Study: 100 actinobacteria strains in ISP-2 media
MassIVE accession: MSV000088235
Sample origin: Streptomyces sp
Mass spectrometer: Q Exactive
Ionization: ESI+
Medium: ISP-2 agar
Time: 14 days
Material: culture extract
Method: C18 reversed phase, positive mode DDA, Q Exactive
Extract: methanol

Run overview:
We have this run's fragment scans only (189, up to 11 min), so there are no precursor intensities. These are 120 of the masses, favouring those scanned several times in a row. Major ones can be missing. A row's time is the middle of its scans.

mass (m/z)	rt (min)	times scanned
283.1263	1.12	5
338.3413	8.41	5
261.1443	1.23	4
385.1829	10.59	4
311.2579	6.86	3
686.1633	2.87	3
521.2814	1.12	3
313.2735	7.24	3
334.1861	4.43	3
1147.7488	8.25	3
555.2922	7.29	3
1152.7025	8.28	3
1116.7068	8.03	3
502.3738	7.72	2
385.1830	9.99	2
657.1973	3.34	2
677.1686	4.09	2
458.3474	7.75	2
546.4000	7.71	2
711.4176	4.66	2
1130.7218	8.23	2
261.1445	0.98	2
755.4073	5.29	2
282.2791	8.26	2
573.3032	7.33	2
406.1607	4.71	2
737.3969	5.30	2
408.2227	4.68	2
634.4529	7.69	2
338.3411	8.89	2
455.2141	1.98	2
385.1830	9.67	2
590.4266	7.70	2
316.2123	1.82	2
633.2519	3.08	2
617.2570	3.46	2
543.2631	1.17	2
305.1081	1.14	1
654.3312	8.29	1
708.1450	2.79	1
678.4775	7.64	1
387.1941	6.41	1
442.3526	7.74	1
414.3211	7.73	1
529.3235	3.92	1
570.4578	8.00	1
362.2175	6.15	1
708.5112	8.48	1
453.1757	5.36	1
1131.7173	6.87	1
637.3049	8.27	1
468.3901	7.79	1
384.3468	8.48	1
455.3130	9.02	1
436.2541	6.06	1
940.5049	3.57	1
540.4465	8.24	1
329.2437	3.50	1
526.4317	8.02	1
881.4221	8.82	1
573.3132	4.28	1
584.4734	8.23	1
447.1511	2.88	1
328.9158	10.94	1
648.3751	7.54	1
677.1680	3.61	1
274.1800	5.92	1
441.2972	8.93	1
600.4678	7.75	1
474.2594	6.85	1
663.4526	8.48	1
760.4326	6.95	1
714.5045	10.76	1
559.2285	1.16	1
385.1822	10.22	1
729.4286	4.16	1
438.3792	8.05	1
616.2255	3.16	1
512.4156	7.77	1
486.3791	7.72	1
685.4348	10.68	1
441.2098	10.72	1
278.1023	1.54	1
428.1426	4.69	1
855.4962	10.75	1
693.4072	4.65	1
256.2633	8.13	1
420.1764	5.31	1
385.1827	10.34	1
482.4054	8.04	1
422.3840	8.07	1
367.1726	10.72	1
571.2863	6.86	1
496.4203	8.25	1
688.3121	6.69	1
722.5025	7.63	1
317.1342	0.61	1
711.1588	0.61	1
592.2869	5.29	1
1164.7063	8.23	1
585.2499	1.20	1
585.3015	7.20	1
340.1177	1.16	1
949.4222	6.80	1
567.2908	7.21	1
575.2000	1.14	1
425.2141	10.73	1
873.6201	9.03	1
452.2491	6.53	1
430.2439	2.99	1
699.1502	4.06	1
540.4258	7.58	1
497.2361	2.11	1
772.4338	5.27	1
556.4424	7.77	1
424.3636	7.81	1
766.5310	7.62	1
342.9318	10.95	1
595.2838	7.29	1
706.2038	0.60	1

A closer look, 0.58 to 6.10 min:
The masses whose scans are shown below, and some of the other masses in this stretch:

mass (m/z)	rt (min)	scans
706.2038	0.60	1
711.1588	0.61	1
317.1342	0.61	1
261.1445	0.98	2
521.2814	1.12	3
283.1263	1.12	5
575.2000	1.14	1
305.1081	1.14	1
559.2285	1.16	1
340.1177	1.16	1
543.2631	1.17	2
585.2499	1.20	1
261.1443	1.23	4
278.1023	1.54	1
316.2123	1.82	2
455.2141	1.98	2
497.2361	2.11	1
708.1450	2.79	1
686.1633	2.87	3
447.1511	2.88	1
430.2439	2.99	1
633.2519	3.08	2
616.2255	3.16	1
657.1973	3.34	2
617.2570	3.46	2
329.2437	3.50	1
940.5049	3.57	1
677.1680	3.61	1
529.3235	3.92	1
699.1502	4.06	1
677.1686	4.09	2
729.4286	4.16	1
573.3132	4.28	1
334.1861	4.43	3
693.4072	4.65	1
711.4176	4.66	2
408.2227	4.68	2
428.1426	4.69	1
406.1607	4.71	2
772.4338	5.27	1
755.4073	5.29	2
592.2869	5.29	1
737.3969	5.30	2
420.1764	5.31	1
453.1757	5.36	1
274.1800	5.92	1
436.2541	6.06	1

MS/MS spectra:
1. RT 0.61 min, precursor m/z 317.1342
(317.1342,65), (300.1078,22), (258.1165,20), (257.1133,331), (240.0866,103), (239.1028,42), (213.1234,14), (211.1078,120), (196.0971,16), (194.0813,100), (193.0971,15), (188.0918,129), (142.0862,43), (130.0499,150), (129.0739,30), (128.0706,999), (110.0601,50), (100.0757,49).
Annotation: C13H21N2O7+; most likely C13H20N2O7 as [M+H]+. No structure assigned. (p = 0.84). Likely class: Carboxylic acids and derivatives.
Peak formulas, by exact mass:
- 100.0757: C5H10NO+
- 110.0601: C6H8NO+
- 128.0706: C6H10NO2+
- 130.0499: C5H8NO3+
- 142.0862: C7H12NO2+
- 188.0918: C8H14NO4+
- 194.0813: C10H12NO3+
- 211.1078: C10H15N2O3+
- 239.1028: C11H15N2O4+ (loss of C2H6O3)
- 240.0866: C11H14NO5+ (loss of C2H7NO2)
- 257.1133: C11H17N2O5+ (loss of C2H4O2)
- 317.1342: precursor

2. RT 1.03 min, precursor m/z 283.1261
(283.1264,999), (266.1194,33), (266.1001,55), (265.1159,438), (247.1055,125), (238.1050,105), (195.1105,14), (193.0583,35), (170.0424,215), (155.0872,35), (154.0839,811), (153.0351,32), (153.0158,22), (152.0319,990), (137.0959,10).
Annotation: [M+Na]+ of C11H20N2O5; a weak lead is gamma-Glutamylleucine, CC(C)CC(NC(=O)CCC(N)C(=O)O)C(=O)O or something close to it. (p = 0.54). Likely class: Carboxylic acids and derivatives.
Chance of each structure for C11H20N2O5 [M+Na]+:
- gamma-Glutamylleucine, CC(C)CC(NC(=O)CCC(N)C(=O)O)C(=O)O (0.15)
- gamma-Glu-Ile, CCC(C)C(NC(=O)CCC(N)C(=O)O)C(=O)O (0.05)
- other (0.80)
Peak formulas, by exact mass:
- 152.0319: C5H7NNaO3+
- 154.0839: C6H13NNaO2+
- 170.0424: C5H9NNaO4+
- 238.1050: C10H17NNaO4+ (loss of CH3NO)
- 265.1159: C11H18N2NaO4+ (loss of H2O)
- 266.1001: C11H17NNaO5+ (loss of NH3)
- 283.1264: precursor

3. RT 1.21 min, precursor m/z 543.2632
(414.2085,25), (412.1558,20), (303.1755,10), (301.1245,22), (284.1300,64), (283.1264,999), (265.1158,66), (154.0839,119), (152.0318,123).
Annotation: Elutes with scan 2, and together they fit one molecule, C11H20N2O5, as [M+Na]+ there and [2M+Na]+ here. That would make the ion C22H40N4NaO10+.
Peak formulas, by exact mass:
- 152.0318: C5H7NNaO3+
- 154.0839: C6H13NNaO2+
- 265.1158: C11H18N2NaO4+

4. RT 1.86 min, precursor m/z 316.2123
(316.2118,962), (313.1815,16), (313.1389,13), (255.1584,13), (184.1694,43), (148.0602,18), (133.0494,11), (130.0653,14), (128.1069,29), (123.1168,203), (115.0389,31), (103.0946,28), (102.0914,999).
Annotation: C16H30NO5+; most likely C16H29NO5 as [M+H]+. No structure assigned. (p = 0.90). Likely class: Fatty Acyls.
Chance of each structure for C16H29NO5 [M+H]+:
- COC(=O)CCC(=O)OCCN1C(C)(C)CC(O)CC1(C)C (0.11)
- CC1(C)CC(OC(=O)CCCC(=O)O)CC(C)(C)N1CCO (in silico) (0.03)
- COC(=O)CCC(=O)OC1CC(C)(C)N(CCO)C(C)(C)C1 (in silico) (0.03)
- other (0.83)
Peak formulas, by exact mass:
- 102.0914: C5H12NO+
- 123.1168: C9H15+
- 184.1694: C11H22NO+
- 316.2118: precursor

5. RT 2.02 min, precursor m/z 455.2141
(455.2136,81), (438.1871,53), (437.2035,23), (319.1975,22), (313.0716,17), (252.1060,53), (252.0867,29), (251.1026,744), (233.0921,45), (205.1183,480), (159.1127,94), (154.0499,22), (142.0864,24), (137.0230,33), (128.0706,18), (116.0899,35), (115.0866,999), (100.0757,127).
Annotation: C20H31N4O8+; most likely C20H30N4O8 as [M+H]+. No structure assigned. (p = 0.97). Likely class: Carboxylic acids and derivatives.
Chance of each structure for C20H30N4O8 [M+H]+:
- CC(=O)N(O)CCCCC(NC(=O)C(CCCN)NC(=O)c1cccc(O)c1O)C(=O)O (in silico) (0.19)
- other (0.81)
Peak formulas, by exact mass:
- 100.0757: C5H10NO+
- 115.0866: C5H11N2O+
- 159.1127: C7H15N2O2+
- 205.1183: C8H17N2O4+
- 233.0921: C12H13N2O3+
- 251.1026: C12H15N2O4+
- 438.1871: C20H28N3O8+ (loss of NH3)
- 455.2136: precursor

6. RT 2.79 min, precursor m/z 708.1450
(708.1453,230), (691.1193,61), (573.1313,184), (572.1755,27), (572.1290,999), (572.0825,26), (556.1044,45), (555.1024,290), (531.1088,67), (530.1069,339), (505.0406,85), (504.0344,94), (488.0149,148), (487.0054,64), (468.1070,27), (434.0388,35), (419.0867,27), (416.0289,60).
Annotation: Formula candidates: C36H26N3O13+ 0.09.

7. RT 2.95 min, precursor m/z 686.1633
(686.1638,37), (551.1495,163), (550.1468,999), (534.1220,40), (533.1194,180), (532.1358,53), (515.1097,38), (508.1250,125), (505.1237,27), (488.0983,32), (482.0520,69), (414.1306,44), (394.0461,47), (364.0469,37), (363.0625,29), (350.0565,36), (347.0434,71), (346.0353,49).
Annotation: Formula only (level 4): ion C20H37N3O21P+; adduct uncertain.
Peak formulas, by exact mass:
- 347.0434: C15H12N2O6P+
- 394.0461: C9H16NO16+
- 414.1306: C18H25NO8P+
- 686.1638: precursor

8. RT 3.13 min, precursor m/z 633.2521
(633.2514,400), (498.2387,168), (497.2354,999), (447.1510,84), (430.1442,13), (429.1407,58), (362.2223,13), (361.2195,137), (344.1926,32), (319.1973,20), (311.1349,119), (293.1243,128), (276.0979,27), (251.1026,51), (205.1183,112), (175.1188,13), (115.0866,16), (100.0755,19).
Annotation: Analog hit: Mirubactin | N=C(N)NCCCC(NC(=O)c1cccc(O)c1O)C(=O)NC(CCCN(C=O)OC(=O)c1cccc(O)c1O)C(=O)O | [M+H]+ | delta +28.0313 | +C2H4. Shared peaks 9, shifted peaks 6. That gives C28H36N6O11 ([M+H]+).
Peak formulas, by exact mass:
- 115.0866: C5H11N2O+
- 175.1188: C6H15N4O2+
- 205.1183: C8H17N2O4+
- 276.0979: C13H14N3O4+
- 361.2195: C14H29N6O5+
- 447.1510: C20H23N4O8+
- 633.2514: precursor

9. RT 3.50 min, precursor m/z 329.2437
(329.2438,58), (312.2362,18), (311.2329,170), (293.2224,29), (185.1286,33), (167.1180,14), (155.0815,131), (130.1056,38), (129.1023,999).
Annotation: C17H33N2O4+; most likely C17H32N2O4 as [M+H]+. No structure assigned. (p = 0.93).
Peak formulas, by exact mass:
- 129.1023: C6H13N2O+
- 155.0815: C7H11N2O2+
- 311.2329: C17H31N2O3+ (loss of H2O)
- 329.2438: precursor

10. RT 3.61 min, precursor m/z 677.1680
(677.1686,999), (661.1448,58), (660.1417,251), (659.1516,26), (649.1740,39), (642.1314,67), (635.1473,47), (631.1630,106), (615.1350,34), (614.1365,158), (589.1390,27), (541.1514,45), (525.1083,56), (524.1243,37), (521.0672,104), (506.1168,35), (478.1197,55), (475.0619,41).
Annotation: Neutral losses: NH3 to 660.1417, CO to 649.1740, H2O + NH3 to 642.1314, CH2O2 to 631.1630. Formula candidates: C26H33N2O19+ 0.64; C39H25N4O8+ 0.15. Assuming C26H33N2O19+: fragment formulas: 660.1417 C26H30NO19+, 649.1740 C25H33N2O18+, 642.1314 C26H28NO18+, 635.1473 C25H31O19+, 631.1630 C25H31N2O17+, 614.1365 C25H28NO17+, 541.1514 C19H29N2O16+, 525.1083 C19H25O17+, 524.1243 C19H26NO16+, 478.1197 C18H24NO14+.

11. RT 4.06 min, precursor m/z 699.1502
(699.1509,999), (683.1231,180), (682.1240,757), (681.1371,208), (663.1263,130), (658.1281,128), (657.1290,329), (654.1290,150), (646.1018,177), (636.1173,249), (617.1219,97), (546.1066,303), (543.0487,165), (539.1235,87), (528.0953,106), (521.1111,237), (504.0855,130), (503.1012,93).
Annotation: Neutral losses: NH3 to 682.1240, H2O to 681.1371, CH3NO to 654.1290. Formula candidates: C41H23N4O8+ 0.18; C20H35N4O21S+ 0.10.

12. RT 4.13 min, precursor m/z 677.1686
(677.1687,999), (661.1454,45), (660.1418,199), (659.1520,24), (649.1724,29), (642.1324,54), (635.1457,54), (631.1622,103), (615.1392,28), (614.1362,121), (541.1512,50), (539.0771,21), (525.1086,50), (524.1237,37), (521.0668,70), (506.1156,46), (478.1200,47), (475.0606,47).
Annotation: Neutral losses: NH3 to 660.1418, CO to 649.1724, H2O + NH3 to 642.1324, CH2O2 to 631.1622. Formula candidates: C39H25N4O8+ 0.08.

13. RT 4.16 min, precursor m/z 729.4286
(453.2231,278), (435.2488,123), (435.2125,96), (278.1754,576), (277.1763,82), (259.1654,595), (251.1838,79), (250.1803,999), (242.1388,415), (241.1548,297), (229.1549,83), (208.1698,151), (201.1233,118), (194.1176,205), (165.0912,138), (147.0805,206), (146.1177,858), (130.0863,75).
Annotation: By mass alone: 146.1177 C7H16NO2+, 130.0863 C6H12NO2+. Formula candidates: C35H61N4O12+ 0.10.

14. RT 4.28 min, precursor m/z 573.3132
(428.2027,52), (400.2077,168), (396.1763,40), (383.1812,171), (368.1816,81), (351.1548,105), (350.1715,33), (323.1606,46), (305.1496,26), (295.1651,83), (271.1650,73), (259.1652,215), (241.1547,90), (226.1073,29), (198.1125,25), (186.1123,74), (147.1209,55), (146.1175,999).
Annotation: Formula candidates: C26H45N4O10+ 0.13.

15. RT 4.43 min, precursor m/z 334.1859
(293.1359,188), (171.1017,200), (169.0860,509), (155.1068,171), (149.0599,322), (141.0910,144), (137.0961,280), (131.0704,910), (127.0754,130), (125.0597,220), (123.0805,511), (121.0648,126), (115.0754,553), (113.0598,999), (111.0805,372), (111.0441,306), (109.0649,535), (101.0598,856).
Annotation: C15H28NO7+; most likely C15H24O7 as [M+NH4]+. No structure assigned. (p = 0.87).
Peak formulas, by exact mass:
- 101.0598: C5H9O2+
- 109.0649: C7H9O+
- 111.0441: C6H7O2+
- 111.0805: C7H11O+
- 113.0598: C6H9O2+
- 115.0754: C6H11O2+
- 121.0648: C8H9O+
- 123.0805: C8H11O+
- 125.0597: C7H9O2+
- 127.0754: C7H11O2+
- 131.0704: C6H11O3+
- 137.0961: C9H13O+
- 141.0910: C8H13O2+
- 149.0599: C9H9O2+
- 155.1068: C9H15O2+
- 169.0860: C9H13O3+
- 171.1017: C9H15O3+

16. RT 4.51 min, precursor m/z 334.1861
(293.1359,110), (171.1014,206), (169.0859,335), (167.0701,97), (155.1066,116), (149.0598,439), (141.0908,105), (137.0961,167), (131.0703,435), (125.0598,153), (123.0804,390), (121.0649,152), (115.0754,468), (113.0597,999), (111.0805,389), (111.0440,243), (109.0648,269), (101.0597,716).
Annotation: C15H28NO7+; most likely C15H24O7 as [M+NH4]+. No structure assigned. (p = 0.87).
Peak formulas, by exact mass:
- 101.0597: C5H9O2+
- 109.0648: C7H9O+
- 111.0440: C6H7O2+
- 111.0805: C7H11O+
- 113.0597: C6H9O2+
- 115.0754: C6H11O2+
- 121.0649: C8H9O+
- 123.0804: C8H11O+
- 125.0598: C7H9O2+
- 131.0703: C6H11O3+
- 137.0961: C9H13O+
- 141.0908: C8H13O2+
- 149.0598: C9H9O2+
- 155.1066: C9H15O2+
- 167.0701: C9H11O3+
- 169.0859: C9H13O3+
- 171.1014: C9H15O3+

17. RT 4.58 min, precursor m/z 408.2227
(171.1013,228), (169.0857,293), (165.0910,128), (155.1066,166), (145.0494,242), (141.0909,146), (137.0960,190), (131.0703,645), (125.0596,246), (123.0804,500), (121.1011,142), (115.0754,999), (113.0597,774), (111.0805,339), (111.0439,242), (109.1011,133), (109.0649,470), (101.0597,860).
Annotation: C18H34NO9+; most likely C18H30O9 as [M+NH4]+. No structure assigned. (p = 0.76).
Peak formulas, by exact mass:
- 101.0597: C5H9O2+
- 109.0649: C7H9O+
- 109.1011: C8H13+
- 111.0439: C6H7O2+
- 111.0805: C7H11O+
- 113.0597: C6H9O2+
- 115.0754: C6H11O2+
- 121.1011: C9H13+
- 123.0804: C8H11O+
- 125.0596: C7H9O2+
- 131.0703: C6H11O3+
- 137.0960: C9H13O+
- 141.0909: C8H13O2+
- 145.0494: C6H9O4+
- 155.1066: C9H15O2+
- 165.0910: C10H13O2+
- 169.0857: C9H13O3+
- 171.1013: C9H15O3+

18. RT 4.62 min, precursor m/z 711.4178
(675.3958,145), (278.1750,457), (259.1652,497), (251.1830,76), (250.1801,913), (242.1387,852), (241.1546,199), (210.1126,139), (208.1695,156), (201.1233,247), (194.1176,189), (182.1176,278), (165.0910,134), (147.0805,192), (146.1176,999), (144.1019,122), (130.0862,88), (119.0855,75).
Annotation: Neutral losses: 2 H2O to 675.3958. By mass alone: 144.1019 C7H14NO2+, 119.0855 C9H11+. Formula candidates: C40H59N2O9+ 0.13.

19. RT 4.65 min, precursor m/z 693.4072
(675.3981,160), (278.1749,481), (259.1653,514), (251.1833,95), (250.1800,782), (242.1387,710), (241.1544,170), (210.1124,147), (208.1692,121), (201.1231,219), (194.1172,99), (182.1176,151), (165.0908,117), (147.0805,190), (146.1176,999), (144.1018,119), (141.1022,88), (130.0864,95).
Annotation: Neutral losses: H2O to 675.3981. By mass alone: 130.0864 C6H12NO2+. Formula candidates: C35H57N4O10+ 0.20; C40H57N2O8+ 0.12.

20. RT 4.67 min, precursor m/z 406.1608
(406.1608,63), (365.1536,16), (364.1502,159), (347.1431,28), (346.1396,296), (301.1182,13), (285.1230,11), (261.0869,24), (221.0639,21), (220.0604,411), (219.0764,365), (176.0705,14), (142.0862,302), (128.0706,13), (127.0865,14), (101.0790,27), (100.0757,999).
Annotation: C19H24N3O7+; most likely C19H23N3O7 as [M+H]+. No structure assigned. (p = 0.96). Likely class: Carboxylic acids and derivatives.
Chance of each structure for C19H23N3O7 [M+H]+:
- CC(=O)N(O)CCCCC(NC(=O)c1nc(-c2ccccc2O)oc1C)C(=O)O (in silico) (0.15)
- COC(=O)C(CCCCN(O)C=O)NC(=O)c1nc(-c2ccccc2O)oc1C (0.07)
- COc1cc(C(=O)NC(CCCCN(O)C(C)=O)C(=O)O)nc2c(O)cccc12 (in silico) (0.04)
- other (0.74)
Peak formulas, by exact mass:
- 100.0757: C5H10NO+
- 142.0862: C7H12NO2+
- 219.0764: C11H11N2O3+
- 220.0604: C11H10NO4+
- 346.1396: C17H20N3O5+ (loss of C2H4O2)
- 364.1502: C17H22N3O6+ (loss of C2H2O)
- 406.1608: precursor

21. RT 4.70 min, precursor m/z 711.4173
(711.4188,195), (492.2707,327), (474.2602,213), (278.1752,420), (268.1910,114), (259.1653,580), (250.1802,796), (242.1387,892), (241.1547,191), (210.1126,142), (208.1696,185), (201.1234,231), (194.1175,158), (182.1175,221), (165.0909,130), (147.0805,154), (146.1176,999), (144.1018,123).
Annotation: Formula candidates: C35H59N4O11+ 0.09.

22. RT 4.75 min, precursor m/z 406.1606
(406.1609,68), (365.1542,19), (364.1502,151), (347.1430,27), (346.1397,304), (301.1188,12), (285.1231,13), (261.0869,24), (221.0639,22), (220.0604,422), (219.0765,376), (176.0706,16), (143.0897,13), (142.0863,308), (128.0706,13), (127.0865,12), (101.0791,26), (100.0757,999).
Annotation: C19H24N3O7+; most likely C19H23N3O7 as [M+H]+. No structure assigned. (p = 0.96). Likely class: Carboxylic acids and derivatives.
Chance of each structure for C19H23N3O7 [M+H]+:
- CC(=O)N(O)CCCCC(NC(=O)c1nc(-c2ccccc2O)oc1C)C(=O)O (in silico) (0.15)
- COC(=O)C(CCCCN(O)C=O)NC(=O)c1nc(-c2ccccc2O)oc1C (0.07)
- COc1cc(C(=O)NC(CCCCN(O)C(C)=O)C(=O)O)nc2c(O)cccc12 (in silico) (0.04)
- other (0.74)
Peak formulas, by exact mass:
- 100.0757: C5H10NO+
- 142.0863: C7H12NO2+
- 219.0765: C11H11N2O3+
- 220.0604: C11H10NO4+
- 346.1397: C17H20N3O5+ (loss of C2H4O2)
- 364.1502: C17H22N3O6+ (loss of C2H2O)
- 406.1609: precursor

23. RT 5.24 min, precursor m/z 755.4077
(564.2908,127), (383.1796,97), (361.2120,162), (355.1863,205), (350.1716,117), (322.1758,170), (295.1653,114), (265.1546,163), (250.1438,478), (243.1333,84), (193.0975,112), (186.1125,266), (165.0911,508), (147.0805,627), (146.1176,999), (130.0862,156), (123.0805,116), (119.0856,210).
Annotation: By mass alone: 146.1176 C7H16NO2+, 123.0805 C8H11O+, 119.0856 C9H11+.

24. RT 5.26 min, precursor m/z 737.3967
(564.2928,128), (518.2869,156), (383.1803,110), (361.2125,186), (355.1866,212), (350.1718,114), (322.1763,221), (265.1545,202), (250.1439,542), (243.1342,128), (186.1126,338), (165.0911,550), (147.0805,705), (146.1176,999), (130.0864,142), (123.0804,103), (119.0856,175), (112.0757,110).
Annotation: By mass alone: 146.1176 C7H16NO2+, 130.0864 C6H12NO2+, 119.0856 C9H11+.

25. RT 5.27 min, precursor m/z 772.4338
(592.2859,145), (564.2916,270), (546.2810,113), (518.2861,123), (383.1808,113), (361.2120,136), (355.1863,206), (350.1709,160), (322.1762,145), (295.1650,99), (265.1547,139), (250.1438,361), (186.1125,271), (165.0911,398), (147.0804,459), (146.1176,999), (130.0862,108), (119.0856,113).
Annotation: By mass alone: 146.1176 C7H16NO2+, 119.0856 C9H11+.

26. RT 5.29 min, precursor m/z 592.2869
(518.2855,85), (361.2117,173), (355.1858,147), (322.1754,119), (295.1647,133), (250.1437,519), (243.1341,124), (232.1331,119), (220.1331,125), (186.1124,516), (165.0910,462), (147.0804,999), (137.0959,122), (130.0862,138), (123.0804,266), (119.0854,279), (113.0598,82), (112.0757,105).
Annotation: By mass alone: 119.0854 C9H11+, 113.0598 C6H9O2+. Formula candidates: C29H42N3O10+ 0.08.

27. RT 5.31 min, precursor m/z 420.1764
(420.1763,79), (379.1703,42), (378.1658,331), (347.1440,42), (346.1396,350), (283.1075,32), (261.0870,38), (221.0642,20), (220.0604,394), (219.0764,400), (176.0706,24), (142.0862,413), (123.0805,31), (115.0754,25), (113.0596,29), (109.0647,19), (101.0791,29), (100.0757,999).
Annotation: Tentatively COC(=O)C(CCCCN(O)C(C)=O)NC(=O)c1nc(-c2ccccc2O)oc1C (C20H25N3O7, [M+H]+). (p = 0.59). Likely class: Carboxylic acids and derivatives.
Chance of each structure for C20H25N3O7 [M+H]+:
- COC(=O)C(CCCCN(O)C(C)=O)NC(=O)c1nc(-c2ccccc2O)oc1C (0.59)
- other (0.41)
Peak formulas, by exact mass:
- 100.0757: C5H10NO+
- 142.0862: C7H12NO2+
- 219.0764: C11H11N2O3+
- 220.0604: C11H10NO4+
- 346.1396: C17H20N3O5+ (loss of C3H6O2)
- 378.1658: C18H24N3O6+ (loss of C2H2O)
- 420.1763: precursor

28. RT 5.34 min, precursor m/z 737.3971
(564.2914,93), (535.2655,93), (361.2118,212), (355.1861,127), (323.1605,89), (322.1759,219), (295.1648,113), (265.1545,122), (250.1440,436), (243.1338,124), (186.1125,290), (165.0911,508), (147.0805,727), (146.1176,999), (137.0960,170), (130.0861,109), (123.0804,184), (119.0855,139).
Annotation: By mass alone: 119.0855 C9H11+.

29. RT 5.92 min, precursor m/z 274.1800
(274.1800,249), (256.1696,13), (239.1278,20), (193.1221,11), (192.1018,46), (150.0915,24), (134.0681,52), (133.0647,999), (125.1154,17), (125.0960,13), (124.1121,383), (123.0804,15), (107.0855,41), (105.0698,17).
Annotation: Ion C17H24NO2+; neutral C17H23NO2, RDBE 7; structure open.
Peak formulas, by exact mass:
- 107.0855: C8H11+
- 124.1121: C8H14N+
- 133.0647: C9H9O+
- 192.1018: C11H14NO2+ (loss of C6H10)
- 274.1800: precursor

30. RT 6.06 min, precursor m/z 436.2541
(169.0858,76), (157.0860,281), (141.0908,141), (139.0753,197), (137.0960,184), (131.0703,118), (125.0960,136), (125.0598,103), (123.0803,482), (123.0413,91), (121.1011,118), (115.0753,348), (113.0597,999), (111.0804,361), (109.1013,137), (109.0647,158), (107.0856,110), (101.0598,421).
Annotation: C20H38NO9+; most likely C20H34O9 as [M+NH4]+. No structure assigned. (p = 0.91).
Peak formulas, by exact mass:
- 101.0598: C5H9O2+
- 107.0856: C8H11+
- 109.0647: C7H9O+
- 109.1013: C8H13+
- 111.0804: C7H11O+
- 113.0597: C6H9O2+
- 115.0753: C6H11O2+
- 121.1011: C9H13+
- 123.0803: C8H11O+
- 125.0598: C7H9O2+
- 125.0960: C8H13O+
- 131.0703: C6H11O3+
- 137.0960: C9H13O+
- 139.0753: C8H11O2+
- 141.0908: C8H13O2+
- 157.0860: C8H13O3+
- 169.0858: C9H13O3+

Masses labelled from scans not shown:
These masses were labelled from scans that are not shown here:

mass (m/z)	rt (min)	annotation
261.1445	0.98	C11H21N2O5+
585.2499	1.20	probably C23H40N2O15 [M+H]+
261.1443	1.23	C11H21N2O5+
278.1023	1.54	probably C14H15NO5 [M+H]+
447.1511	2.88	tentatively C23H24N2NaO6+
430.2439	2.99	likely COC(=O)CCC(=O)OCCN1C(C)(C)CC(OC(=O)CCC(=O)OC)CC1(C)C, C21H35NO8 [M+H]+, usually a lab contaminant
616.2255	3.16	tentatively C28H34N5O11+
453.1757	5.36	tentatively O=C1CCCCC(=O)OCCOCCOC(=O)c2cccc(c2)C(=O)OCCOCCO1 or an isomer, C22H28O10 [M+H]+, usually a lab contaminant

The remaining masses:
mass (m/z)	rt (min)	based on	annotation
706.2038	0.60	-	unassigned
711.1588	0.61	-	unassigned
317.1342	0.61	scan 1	probably C13H20N2O7 [M+H]+
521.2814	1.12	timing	probably [2M+H]+ of the molecule that gives 283.1263 (tentatively gamma-Glutamylleucine or an isomer)
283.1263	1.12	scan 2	tentatively gamma-Glutamylleucine or an isomer, C11H20N2O5 [M+Na]+
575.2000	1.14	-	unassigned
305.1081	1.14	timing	probably [M+2Na-H]+ of the molecule that gives 283.1263 (tentatively gamma-Glutamylleucine or an isomer)
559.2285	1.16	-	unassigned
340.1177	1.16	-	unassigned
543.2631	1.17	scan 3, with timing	probably [2M+Na]+ of the molecule that gives 283.1263 (tentatively gamma-Glutamylleucine or an isomer)
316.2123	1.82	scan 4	probably C16H29NO5 [M+H]+
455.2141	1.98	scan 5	probably C20H30N4O8 [M+H]+
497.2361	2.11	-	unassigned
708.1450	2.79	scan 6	unassigned
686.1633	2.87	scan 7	C20H37N3O21P+
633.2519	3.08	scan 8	probably C28H36N6O11 [M+H]+
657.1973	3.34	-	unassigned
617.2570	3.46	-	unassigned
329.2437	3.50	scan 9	probably C17H32N2O4 [M+H]+
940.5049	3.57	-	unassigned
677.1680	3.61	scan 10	unassigned
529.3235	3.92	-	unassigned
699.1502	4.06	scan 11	unassigned
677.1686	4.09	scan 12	unassigned
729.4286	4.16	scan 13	unassigned
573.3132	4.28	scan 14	unassigned
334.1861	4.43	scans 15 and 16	probably C15H24O7 [M+NH4]+
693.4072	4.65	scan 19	unassigned
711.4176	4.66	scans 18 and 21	unassigned
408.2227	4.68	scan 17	probably C18H30O9 [M+NH4]+
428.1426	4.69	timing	probably [M+Na]+ of the molecule that gives 406.1607 (C19H23N3O7)
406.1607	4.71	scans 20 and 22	probably C19H23N3O7 [M+H]+
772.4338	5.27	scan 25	unassigned
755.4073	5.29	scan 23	unassigned
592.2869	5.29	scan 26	unassigned
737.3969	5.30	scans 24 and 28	unassigned
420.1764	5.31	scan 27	tentatively COC(=O)C(CCCCN(O)C(C)=O)NC(=O)c1nc(-c2ccccc2O)oc1C, C20H25N3O7 [M+H]+
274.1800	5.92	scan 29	C17H24NO2+
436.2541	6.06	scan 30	probably C20H34O9 [M+NH4]+

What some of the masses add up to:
- At 1.12 min, 4 masses probably come from one molecule, tentatively gamma-Glutamylleucine or an isomer (C11H20N2O5): 283.1263 [M+Na]+, 305.1081 [M+2Na-H]+, 521.2814 [2M+H]+ and 543.2631 [2M+Na]+.
- At 4.71 min, 2 masses probably come from one molecule, C19H23N3O7: 406.1607 [M+H]+ and 428.1426 [M+Na]+.